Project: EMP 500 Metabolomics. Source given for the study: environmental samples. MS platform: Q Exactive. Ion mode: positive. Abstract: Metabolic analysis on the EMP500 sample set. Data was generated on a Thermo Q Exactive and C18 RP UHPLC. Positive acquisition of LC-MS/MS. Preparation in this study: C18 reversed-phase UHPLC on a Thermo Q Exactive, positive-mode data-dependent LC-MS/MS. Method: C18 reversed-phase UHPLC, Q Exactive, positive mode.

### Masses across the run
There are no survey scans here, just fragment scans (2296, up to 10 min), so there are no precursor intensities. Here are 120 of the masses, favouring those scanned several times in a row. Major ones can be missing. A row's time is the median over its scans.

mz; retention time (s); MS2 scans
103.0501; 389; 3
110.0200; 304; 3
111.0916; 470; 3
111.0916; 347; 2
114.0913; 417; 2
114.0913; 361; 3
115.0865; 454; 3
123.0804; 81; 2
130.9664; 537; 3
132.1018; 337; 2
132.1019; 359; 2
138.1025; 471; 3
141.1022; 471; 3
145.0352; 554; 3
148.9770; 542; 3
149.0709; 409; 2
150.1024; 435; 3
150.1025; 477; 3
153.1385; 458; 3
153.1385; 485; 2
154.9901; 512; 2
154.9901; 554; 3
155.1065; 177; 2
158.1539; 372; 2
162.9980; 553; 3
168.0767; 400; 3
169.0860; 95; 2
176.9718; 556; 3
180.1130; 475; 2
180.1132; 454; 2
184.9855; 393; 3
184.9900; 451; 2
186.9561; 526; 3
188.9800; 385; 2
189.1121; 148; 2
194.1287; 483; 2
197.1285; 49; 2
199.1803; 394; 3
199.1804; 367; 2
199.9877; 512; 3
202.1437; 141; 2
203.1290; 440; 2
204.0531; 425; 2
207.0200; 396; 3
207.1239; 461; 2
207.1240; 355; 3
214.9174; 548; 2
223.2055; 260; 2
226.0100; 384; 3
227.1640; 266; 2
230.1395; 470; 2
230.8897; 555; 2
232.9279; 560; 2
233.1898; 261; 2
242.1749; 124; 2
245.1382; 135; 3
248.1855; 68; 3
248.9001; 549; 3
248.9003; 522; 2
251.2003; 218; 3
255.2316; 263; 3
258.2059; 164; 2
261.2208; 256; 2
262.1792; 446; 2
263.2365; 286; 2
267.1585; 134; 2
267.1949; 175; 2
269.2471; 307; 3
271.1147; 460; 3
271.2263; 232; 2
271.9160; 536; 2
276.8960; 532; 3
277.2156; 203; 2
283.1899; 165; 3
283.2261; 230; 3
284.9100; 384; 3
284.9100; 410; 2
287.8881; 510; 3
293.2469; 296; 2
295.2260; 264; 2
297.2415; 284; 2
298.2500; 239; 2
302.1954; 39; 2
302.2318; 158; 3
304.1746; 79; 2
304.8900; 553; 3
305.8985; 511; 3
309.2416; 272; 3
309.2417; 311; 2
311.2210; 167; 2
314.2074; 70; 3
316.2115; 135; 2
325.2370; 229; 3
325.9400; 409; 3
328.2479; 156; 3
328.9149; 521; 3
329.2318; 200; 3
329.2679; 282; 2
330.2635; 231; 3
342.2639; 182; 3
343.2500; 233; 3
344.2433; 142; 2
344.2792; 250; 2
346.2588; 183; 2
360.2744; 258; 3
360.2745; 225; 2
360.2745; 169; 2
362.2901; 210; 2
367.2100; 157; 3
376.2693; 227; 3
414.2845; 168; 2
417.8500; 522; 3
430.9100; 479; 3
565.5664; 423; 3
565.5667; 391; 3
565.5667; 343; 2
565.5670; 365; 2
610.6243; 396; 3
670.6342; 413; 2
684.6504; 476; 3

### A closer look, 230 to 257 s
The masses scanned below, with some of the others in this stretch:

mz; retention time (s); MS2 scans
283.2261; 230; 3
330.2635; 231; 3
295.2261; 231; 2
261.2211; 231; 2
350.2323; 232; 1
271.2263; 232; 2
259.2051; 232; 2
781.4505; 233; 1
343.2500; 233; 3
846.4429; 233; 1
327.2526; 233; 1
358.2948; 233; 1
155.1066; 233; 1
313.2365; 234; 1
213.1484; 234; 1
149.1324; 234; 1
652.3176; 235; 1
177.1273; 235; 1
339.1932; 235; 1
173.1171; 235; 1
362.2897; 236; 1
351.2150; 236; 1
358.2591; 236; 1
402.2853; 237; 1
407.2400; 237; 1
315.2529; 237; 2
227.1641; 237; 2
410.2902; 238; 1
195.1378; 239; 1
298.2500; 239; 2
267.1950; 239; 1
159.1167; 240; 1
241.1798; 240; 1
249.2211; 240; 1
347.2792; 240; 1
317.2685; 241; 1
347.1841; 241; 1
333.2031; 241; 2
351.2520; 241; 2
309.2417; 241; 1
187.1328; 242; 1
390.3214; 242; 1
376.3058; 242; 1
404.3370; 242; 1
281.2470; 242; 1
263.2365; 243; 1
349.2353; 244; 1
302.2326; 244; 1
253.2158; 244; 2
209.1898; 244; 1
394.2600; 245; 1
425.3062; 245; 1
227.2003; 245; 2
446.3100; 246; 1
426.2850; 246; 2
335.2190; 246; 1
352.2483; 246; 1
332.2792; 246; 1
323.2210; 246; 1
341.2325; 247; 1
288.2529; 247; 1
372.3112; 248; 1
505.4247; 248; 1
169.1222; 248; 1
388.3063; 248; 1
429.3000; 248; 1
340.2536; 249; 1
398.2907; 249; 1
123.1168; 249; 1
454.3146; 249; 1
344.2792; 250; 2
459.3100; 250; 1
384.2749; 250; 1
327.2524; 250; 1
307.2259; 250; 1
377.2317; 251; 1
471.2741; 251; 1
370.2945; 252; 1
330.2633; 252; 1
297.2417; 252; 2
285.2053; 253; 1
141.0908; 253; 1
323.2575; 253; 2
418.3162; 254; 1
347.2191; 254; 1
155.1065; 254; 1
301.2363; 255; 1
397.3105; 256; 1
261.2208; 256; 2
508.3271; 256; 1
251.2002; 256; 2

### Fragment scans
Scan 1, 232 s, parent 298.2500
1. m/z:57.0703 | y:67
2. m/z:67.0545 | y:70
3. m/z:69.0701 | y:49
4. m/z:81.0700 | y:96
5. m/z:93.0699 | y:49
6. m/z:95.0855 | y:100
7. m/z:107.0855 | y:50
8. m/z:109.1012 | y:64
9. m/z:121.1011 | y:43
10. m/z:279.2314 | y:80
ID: Tentative composition C19H33NNa+. Another ion of the same compound would help confirm this. (p = 0.82)

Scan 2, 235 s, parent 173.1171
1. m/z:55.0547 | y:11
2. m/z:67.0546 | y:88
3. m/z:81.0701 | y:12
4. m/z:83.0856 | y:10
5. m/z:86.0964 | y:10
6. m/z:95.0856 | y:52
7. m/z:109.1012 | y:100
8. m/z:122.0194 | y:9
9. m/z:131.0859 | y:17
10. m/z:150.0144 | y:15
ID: Precursor loses CH2O2 + H2O to 109.1012. By mass alone: 109.1012 C8H13+, 95.0856 C7H11+, 81.0701 C6H9+, 67.0546 C5H7+, 55.0547 C4H7+.

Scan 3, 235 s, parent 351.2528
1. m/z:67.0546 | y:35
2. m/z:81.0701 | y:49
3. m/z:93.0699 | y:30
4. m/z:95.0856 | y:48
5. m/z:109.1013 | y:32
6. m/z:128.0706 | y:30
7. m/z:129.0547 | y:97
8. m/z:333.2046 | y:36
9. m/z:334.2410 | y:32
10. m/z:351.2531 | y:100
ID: C21H35O4+; most likely C21H34O4 as [M+H]+. No structure assigned. (p = 0.82)

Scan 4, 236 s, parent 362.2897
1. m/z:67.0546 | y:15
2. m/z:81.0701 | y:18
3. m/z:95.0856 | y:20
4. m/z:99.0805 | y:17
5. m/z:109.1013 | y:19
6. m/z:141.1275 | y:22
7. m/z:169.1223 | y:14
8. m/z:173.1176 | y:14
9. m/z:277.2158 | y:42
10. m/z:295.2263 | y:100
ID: C19H40NO5+; most likely C19H36O5 as [M+NH4]+. No structure assigned. (p = 0.99) Likely class: Fatty Acyls.

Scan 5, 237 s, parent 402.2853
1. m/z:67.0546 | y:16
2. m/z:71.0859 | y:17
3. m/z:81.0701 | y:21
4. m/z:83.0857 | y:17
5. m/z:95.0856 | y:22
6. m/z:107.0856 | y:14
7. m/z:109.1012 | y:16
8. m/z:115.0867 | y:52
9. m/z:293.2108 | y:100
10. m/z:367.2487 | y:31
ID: Peaks explained: 367.2487 C21H35O5+, 293.2108 C18H29O3+, 95.0856 C7H11+. C21H40NO6+; most likely C21H36O6 as [M+NH4]+. No structure assigned. (p = 0.96)

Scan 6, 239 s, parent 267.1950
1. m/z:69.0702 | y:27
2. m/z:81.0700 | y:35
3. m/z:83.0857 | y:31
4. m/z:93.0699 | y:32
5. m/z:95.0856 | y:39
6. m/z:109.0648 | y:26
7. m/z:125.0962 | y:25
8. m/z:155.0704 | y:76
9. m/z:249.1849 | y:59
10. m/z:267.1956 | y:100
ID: Fragments: 249.1849 C16H25O2+, 95.0856 C7H11+, 81.0700 C6H9+. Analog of FA 18:3;O; mass difference -28.0313, -C2H4. So [M+H]+ of C16H26O3. Treat the relationship as a lead only.

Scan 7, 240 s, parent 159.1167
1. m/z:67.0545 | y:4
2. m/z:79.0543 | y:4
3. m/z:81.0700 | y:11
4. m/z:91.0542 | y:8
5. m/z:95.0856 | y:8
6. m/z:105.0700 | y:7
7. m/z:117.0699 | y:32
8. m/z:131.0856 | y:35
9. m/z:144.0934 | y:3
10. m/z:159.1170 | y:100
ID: Peaks explained: 131.0856 C10H11+, 117.0699 C9H9+, 81.0700 C6H9+. Composition C12H15+; not identified further. (p = 1.00)

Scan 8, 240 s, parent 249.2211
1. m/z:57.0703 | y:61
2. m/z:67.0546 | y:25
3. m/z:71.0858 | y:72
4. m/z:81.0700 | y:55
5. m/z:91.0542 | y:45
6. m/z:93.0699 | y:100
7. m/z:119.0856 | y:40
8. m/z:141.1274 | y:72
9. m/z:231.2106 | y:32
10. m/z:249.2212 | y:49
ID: Fragments: 93.0699 C7H9+, 71.0858 C5H11+. Composition C17H29O+; not identified further. (p = 0.99)

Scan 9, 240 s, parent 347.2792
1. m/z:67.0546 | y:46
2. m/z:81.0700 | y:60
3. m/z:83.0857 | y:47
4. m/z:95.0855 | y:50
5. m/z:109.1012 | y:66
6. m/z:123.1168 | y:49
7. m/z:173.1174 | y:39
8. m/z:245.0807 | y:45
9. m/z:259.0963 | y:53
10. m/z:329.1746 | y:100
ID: C19H39O5+; most likely C19H38O5 as [M+H]+. No structure assigned. (p = 0.85)

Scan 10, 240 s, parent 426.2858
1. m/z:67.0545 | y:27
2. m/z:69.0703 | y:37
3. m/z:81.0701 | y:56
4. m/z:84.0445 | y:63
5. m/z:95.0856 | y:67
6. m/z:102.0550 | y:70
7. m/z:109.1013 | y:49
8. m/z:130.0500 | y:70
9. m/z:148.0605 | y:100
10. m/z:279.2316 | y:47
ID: C23H40NO6+; most likely C23H39NO6 as [M+H]+. No structure assigned. (p = 0.77) Likely class: Carboxylic acids and derivatives. A better scan would help confirm this.

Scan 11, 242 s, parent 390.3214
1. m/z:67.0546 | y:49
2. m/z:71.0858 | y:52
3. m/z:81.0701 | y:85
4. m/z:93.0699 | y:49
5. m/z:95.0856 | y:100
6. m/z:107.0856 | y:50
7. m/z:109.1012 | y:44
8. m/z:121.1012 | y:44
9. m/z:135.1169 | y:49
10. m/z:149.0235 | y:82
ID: Fragments: 135.1169 C10H15+, 107.0856 C8H11+, 95.0856 C7H11+, 81.0701 C6H9+, 71.0858 C5H11+, 67.0546 C5H7+. C21H44NO5+; most likely C21H40O5 as [M+NH4]+. No structure assigned. (p = 0.74)

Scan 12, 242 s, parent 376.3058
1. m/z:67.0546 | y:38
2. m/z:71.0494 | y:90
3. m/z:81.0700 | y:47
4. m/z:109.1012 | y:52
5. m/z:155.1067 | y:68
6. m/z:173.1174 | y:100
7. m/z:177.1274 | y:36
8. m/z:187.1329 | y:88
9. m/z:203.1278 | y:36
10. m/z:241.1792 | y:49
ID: Assigned ions: 187.1329 C10H19O3+, 173.1174 C9H17O3+, 155.1067 C9H15O2+, 71.0494 C4H7O+. C20H42NO5+; most likely C20H38O5 as [M+NH4]+. No structure assigned. (p = 0.90)

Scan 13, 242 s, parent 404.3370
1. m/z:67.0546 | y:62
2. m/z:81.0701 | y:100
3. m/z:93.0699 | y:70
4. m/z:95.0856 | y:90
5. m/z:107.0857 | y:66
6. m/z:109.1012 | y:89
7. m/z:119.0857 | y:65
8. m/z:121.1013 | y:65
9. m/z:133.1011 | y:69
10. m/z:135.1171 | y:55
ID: By mass alone: 133.1011 C10H13+, 109.1012 C8H13+, 95.0856 C7H11+, 93.0699 C7H9+, 81.0701 C6H9+. Formula candidates: C22H46NO5+, score 0.79. If right, neutral C22H42O5, [M+NH4]+.

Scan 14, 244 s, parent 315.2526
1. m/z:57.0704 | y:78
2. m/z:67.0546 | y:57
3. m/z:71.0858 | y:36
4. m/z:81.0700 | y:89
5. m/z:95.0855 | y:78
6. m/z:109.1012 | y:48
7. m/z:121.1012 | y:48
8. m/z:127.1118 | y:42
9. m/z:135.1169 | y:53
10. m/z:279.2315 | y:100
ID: Precursor loses 2 H2O to 279.2315. Peaks explained: 279.2315 C18H31O2+, 135.1169 C10H15+, 95.0855 C7H11+, 81.0700 C6H9+, 67.0546 C5H7+, 57.0704 C4H9+. Tentatively the lipid FA 18:1;O2 (C18H34O4, [M+H]+). (p = 0.58)

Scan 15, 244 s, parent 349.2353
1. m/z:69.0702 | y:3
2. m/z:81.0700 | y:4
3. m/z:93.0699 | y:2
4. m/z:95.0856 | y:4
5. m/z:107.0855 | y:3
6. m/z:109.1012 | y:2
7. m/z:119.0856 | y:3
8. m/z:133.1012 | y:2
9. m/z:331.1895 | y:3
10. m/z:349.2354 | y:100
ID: Assigned ions: 95.0856 C7H11+, 81.0700 C6H9+. C19H34NaO4+; most likely C19H34O4 as [M+Na]+. No structure assigned. (p = 0.70)

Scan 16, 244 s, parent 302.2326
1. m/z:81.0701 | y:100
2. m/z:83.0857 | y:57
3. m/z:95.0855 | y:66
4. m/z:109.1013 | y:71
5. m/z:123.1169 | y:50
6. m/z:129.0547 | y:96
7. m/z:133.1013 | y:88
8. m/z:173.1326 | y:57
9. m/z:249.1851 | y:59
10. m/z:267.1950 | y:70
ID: Tentative composition C16H32NO4+. (p = 0.78)

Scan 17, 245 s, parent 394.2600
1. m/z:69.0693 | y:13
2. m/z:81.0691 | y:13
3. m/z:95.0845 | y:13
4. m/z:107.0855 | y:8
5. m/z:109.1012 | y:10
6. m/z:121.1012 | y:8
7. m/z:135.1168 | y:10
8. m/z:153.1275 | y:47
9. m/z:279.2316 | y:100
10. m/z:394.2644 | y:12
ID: C22H36NO5+; most likely C22H32O5 as [M+NH4]+. No structure assigned. A better scan would help confirm this. (p = 0.79)

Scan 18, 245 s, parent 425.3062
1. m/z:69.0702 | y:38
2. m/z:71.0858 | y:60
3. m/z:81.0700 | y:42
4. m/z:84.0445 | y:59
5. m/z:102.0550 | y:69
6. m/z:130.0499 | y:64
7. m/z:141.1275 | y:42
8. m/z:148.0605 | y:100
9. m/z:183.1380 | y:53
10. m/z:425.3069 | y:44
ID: By mass alone: 141.1275 C9H17O+, 130.0499 C5H8NO3+, 102.0550 C4H8NO2+, 84.0445 C4H6NO+, 71.0858 C5H11+.

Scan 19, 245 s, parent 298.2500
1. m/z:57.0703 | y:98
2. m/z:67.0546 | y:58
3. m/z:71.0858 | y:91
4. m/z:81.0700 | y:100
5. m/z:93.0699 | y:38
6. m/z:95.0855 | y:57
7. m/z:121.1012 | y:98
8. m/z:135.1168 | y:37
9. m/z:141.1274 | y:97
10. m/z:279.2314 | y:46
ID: By mass alone: 141.1274 C9H17O+, 81.0700 C6H9+, 71.0858 C5H11+, 67.0546 C5H7+, 57.0703 C4H9+.

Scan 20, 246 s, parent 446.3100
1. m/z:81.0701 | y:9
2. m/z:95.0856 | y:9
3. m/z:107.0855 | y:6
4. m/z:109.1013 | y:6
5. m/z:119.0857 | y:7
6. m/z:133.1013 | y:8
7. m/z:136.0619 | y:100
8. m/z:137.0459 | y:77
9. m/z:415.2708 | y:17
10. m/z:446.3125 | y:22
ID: By mass alone: 137.0459 C5H5N4O+, 136.0619 C5H6N5+, 133.1013 C10H13+, 95.0856 C7H11+, 81.0701 C6H9+.

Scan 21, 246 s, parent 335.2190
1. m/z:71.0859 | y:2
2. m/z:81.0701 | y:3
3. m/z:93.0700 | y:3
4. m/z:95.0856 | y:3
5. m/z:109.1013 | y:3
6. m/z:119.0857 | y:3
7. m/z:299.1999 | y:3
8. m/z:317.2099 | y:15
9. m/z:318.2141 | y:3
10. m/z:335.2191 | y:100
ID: Precursor loses H2O to 317.2099. By mass alone: 119.0857 C9H11+, 109.1013 C8H13+, 95.0856 C7H11+, 93.0700 C7H9+, 81.0701 C6H9+. Formula candidates: C18H32NaO4+, score 0.27.

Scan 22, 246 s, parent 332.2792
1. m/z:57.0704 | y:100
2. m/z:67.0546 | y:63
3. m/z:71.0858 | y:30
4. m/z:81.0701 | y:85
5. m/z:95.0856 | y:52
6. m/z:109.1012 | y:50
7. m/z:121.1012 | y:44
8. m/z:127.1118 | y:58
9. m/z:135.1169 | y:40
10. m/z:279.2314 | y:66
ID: Tentatively the lipid FA 18:1;O2 (C18H34O4, [M+NH4]+). (p = 0.51)

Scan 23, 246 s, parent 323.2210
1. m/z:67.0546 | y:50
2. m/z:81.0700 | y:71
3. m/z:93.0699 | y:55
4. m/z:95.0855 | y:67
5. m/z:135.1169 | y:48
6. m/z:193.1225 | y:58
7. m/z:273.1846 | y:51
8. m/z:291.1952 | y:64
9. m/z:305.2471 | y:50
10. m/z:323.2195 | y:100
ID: Fragment formulas: 95.0855 C7H11+, 81.0700 C6H9+. Level 3: related to FA 18:3;O, with +CO (+27.9949 Da). Likely C19H30O4, observed as [M+H]+. The link is tentative.

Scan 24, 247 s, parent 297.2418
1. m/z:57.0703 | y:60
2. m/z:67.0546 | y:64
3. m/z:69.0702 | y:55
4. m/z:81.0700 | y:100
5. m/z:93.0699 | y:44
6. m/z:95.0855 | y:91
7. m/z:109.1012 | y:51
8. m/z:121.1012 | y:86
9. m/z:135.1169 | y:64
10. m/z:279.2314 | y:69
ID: Precursor loses H2O to 279.2314. Fragments: 279.2314 C18H31O2+, 135.1169 C10H15+, 95.0855 C7H11+, 81.0700 C6H9+. Tentatively the lipid FA 18:1;O2 (C18H34O4, [M+H-H2O]+). (p = 0.54)

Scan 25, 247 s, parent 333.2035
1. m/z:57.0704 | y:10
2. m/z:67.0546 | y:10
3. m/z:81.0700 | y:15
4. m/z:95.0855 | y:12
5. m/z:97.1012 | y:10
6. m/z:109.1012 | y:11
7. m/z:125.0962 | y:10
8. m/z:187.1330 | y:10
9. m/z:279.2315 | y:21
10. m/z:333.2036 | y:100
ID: Peaks explained: 109.1012 C8H13+, 95.0855 C7H11+, 81.0700 C6H9+, 67.0546 C5H7+. Tentative composition C18H30NaO4+. (p = 0.56)

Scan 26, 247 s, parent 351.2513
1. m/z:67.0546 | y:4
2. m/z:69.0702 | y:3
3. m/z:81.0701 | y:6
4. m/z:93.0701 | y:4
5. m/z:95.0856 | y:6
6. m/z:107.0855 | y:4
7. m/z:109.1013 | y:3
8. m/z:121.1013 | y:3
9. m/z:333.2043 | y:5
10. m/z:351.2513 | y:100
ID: Tentatively the lipid MG 18:3;O (C21H36O5, [M+H-H2O]+). (p = 0.62)

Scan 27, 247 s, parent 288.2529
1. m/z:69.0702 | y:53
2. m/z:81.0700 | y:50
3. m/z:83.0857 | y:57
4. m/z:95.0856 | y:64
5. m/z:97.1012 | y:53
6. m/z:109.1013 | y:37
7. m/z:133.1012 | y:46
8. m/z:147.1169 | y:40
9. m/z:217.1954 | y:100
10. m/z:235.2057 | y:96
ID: C16H34NO3+; most likely C16H30O3 as [M+NH4]+. No structure assigned. (p = 0.96)

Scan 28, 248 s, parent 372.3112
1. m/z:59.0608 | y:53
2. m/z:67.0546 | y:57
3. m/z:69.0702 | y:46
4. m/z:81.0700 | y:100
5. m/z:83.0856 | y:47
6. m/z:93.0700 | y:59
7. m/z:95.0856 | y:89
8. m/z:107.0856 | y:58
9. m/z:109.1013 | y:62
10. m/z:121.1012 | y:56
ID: C21H42NO4+; most likely C21H38O4 as [M+NH4]+. No structure assigned. (p = 0.79)

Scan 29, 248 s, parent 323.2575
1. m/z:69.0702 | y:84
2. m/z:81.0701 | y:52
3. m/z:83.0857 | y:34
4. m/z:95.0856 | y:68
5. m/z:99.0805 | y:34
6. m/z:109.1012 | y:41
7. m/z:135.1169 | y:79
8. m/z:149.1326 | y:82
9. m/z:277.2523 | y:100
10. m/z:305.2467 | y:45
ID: C20H35O3+; most likely C20H34O3 as [M+H]+. No structure assigned. (p = 0.87). Likely class: Prenol lipids.
Candidates for C20H34O3 [M+H]+, with the chance of each:
Imbricatolic Acid, C=C1CCC2C(C)(C(=O)O)CCCC2(C)C1CCC(C)CCO (13%)
none of these (87%)

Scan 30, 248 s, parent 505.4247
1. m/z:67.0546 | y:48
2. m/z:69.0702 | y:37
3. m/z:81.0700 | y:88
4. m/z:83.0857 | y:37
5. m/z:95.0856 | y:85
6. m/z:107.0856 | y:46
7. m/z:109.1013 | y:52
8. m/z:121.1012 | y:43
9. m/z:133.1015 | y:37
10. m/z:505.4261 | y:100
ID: Composition C32H57O4+; not identified further. (p = 0.99)

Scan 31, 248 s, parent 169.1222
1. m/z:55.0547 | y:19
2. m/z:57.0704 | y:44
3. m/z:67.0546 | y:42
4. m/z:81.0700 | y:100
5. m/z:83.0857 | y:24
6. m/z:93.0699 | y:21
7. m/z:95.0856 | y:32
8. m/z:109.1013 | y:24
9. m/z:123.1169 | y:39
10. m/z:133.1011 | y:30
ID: Composition C10H17O2+; not identified further. (p = 1.00)

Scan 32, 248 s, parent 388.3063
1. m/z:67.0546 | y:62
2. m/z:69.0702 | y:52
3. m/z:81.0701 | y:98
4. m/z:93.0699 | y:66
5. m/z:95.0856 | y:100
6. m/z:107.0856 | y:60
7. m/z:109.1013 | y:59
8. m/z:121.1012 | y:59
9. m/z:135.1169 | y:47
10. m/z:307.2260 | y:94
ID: Tentative composition C21H42NO5+. (p = 0.70)

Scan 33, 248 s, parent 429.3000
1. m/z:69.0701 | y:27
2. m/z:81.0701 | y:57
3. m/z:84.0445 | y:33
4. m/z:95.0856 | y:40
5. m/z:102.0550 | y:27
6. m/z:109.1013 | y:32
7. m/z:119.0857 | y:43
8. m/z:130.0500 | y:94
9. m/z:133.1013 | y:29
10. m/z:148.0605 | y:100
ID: Tentative composition C27H41O4+. (p = 0.56)

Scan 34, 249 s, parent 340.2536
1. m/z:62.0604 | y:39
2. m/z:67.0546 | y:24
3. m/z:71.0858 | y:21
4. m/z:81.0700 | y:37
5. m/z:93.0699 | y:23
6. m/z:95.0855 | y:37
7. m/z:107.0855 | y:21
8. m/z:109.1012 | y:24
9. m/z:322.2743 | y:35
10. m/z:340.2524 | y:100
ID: By mass alone: 109.1012 C8H13+, 95.0855 C7H11+, 81.0700 C6H9+, 67.0546 C5H7+, 62.0604 C2H8NO+.

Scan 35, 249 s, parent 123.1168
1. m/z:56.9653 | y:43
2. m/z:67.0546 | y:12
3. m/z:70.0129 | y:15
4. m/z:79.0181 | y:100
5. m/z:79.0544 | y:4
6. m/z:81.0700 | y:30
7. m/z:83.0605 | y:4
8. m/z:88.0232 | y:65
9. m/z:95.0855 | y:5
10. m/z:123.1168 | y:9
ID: Precursor loses C3H6 to 81.0700, C4H8 to 67.0546. Peaks explained: 81.0700 C6H9+, 67.0546 C5H7+. Tentative composition C9H15+. Some main peaks are unassigned, so the spectrum may be mixed.

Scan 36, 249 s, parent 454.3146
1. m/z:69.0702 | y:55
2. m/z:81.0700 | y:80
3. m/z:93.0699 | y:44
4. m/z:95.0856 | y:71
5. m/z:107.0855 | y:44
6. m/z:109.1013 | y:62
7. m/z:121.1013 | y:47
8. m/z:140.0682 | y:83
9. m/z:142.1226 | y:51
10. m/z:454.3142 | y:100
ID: Tentative composition C25H44NO6+. A better scan would help confirm this. (p = 0.71)

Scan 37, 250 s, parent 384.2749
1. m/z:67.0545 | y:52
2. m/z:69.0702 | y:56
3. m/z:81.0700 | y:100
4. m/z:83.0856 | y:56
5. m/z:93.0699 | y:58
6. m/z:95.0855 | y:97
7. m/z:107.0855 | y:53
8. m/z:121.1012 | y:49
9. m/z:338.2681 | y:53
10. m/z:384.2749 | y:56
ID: Tentative composition C21H38NO5+. (p = 0.86)

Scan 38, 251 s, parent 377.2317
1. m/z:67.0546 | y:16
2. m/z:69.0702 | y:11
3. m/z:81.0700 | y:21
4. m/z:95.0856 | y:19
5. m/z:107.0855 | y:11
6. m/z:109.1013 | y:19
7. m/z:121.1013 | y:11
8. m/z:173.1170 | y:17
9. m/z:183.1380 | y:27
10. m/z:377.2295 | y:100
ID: By mass alone: 109.1013 C8H13+, 107.0855 C8H11+, 95.0856 C7H11+, 81.0700 C6H9+, 67.0546 C5H7+. Formula candidates: C22H33O5+, score 0.88. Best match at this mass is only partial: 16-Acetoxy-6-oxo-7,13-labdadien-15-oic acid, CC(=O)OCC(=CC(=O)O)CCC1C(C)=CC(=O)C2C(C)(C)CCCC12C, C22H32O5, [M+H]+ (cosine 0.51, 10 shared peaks). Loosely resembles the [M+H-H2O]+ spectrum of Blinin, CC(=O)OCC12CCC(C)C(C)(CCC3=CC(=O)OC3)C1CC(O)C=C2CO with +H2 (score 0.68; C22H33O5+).

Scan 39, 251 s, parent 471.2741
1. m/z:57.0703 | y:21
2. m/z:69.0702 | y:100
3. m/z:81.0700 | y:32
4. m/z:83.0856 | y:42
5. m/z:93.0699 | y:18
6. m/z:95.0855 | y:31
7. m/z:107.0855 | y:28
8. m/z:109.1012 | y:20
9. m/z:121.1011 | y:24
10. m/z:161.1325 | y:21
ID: Peaks explained: 83.0856 C6H11+, 81.0700 C6H9+, 69.0702 C5H9+. Tentative composition C28H39O6+. (p = 0.84)

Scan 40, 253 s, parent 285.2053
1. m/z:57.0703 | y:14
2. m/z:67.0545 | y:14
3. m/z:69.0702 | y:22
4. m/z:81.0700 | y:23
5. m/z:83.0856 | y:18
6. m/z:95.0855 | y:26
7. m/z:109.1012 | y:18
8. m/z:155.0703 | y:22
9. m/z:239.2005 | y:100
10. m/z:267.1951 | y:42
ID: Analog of Nephromopsic acid (CCCCCCCCCCCCCC1OC(=O)C(C)C1C(=O)O); mass difference -42.0470, -C3H6. So [M+H]+ of C16H28O4. The formula is firmer than the structure.

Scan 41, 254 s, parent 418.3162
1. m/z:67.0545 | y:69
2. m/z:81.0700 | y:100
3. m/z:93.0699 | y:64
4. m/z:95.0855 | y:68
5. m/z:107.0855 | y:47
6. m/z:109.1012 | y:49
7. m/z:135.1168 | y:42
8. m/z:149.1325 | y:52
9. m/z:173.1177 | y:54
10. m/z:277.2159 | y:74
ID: Tentative composition C22H44NO6+. A better scan would help confirm this. (p = 0.70)

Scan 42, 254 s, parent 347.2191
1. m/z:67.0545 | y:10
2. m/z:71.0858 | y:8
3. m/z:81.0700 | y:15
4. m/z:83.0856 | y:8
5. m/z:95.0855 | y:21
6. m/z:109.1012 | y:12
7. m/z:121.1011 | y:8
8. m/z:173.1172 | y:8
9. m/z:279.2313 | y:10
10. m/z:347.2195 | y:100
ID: C19H32NaO4+; most likely C19H32O4 as [M+Na]+. No structure assigned. (p = 0.78)

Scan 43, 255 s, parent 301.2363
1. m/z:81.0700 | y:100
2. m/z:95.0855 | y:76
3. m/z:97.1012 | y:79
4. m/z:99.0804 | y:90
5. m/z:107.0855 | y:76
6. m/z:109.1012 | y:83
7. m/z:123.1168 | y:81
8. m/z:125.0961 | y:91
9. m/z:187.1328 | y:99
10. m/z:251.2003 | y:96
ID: C17H33O4+; most likely C17H32O4 as [M+H]+. No structure assigned. (p = 0.94)

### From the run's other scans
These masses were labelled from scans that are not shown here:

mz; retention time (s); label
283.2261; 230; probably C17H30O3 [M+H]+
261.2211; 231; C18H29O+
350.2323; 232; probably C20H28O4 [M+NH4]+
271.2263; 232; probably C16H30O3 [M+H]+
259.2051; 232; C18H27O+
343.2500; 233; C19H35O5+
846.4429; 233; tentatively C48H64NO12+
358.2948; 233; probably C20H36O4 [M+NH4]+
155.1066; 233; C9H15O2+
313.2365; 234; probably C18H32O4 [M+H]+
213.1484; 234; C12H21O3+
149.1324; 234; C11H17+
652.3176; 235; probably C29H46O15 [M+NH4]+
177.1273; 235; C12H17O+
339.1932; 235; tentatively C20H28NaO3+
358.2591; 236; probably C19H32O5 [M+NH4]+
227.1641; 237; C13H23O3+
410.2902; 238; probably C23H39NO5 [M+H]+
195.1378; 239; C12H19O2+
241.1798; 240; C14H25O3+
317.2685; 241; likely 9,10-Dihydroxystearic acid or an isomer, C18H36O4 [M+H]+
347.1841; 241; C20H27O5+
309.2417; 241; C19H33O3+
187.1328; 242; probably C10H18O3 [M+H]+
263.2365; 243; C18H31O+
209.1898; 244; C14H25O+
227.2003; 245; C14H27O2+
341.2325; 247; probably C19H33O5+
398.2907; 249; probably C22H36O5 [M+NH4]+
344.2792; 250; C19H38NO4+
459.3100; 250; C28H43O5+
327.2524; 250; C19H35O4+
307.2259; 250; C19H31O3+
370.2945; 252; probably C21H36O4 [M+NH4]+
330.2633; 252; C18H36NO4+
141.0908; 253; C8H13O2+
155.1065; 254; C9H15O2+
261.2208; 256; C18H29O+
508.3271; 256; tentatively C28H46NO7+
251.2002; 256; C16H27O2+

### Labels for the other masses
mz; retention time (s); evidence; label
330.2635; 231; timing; probably [M+NH4]+ of the molecule that gives 313.2365 (C18H32O4)
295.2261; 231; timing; probably [M+H-H2O]+ of the molecule that gives 313.2365 (C18H32O4)
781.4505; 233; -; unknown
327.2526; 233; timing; probably [M+H-H2O]+ of the molecule that gives 362.2897 (C19H36O5)
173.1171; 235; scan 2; unknown
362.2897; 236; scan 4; probably C19H36O5 [M+NH4]+
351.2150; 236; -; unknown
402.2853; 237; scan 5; probably C21H36O6 [M+NH4]+
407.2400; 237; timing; probably [M+Na]+ of the molecule that gives 402.2853 (C21H36O6)
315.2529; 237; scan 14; tentatively FA 18:1;O2, C18H34O4 [M+H]+
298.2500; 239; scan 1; tentatively C19H33NNa+
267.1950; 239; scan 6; probably C16H26O3 [M+H]+
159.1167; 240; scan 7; C12H15+
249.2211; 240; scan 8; C17H29O+
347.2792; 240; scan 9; probably C19H38O5 [M+H]+
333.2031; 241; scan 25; tentatively C18H30NaO4+
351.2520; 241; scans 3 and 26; tentatively MG 18:3;O, C21H36O5 [M+H-H2O]+
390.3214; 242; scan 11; probably C21H40O5 [M+NH4]+
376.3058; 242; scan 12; probably C20H38O5 [M+NH4]+
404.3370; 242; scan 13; unknown
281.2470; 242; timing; probably [M+H-2H2O]+ of the molecule that gives 317.2685 (likely 9,10-Dihydroxystearic acid or an isomer)
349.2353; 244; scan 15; probably C19H34O4 [M+Na]+
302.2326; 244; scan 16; tentatively C16H32NO4+
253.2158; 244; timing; probably [M+H-H2O]+ of the molecule that gives 288.2529 (C16H30O3)
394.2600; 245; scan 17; probably C22H32O5 [M+NH4]+
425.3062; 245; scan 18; unknown
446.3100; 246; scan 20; unknown
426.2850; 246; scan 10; probably C23H39NO6 [M+H]+
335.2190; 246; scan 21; unknown
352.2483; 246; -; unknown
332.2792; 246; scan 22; tentatively FA 18:1;O2, C18H34O4 [M+NH4]+
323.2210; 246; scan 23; probably C19H30O4 [M+H]+
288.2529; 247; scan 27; probably C16H30O3 [M+NH4]+
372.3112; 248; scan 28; probably C21H38O4 [M+NH4]+
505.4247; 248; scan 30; C32H57O4+
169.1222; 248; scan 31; C10H17O2+
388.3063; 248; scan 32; tentatively C21H42NO5+
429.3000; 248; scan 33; tentatively C27H41O4+
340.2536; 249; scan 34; unknown
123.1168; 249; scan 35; tentatively C9H15+ (the spectrum may be mixed)
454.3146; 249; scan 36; tentatively C25H44NO6+
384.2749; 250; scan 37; tentatively C21H38NO5+
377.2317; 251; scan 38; unknown
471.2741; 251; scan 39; tentatively C28H39O6+
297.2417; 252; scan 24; tentatively FA 18:1;O2, C18H34O4 [M+H-H2O]+
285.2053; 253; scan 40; probably C16H28O4 [M+H]+
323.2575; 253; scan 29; probably C20H34O3 [M+H]+
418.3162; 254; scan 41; tentatively C22H44NO6+
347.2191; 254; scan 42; probably C19H32O4 [M+Na]+
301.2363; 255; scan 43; probably C17H32O4 [M+H]+
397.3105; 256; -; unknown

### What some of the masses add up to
- At 234 s, 3 masses probably come from one molecule, C18H32O4: 313.2365 [M+H]+, 330.2635 [M+NH4]+ and 295.2261 [M+H-H2O]+.
- At 236 s, 2 masses probably come from one molecule, C19H36O5: 362.2897 [M+NH4]+ and 327.2526 [M+H-H2O]+.
- At 237 s, 2 masses probably come from one molecule, C21H36O6: 402.2853 [M+NH4]+ and 407.2400 [M+Na]+.
- At 241 s, 2 masses probably come from one molecule, likely 9,10-Dihydroxystearic acid or an isomer (C18H36O4): 317.2685 [M+H]+ and 281.2470 [M+H-2H2O]+.
- At 247 s, 2 masses probably come from one molecule, C16H30O3: 288.2529 [M+NH4]+ and 253.2158 [M+H-H2O]+.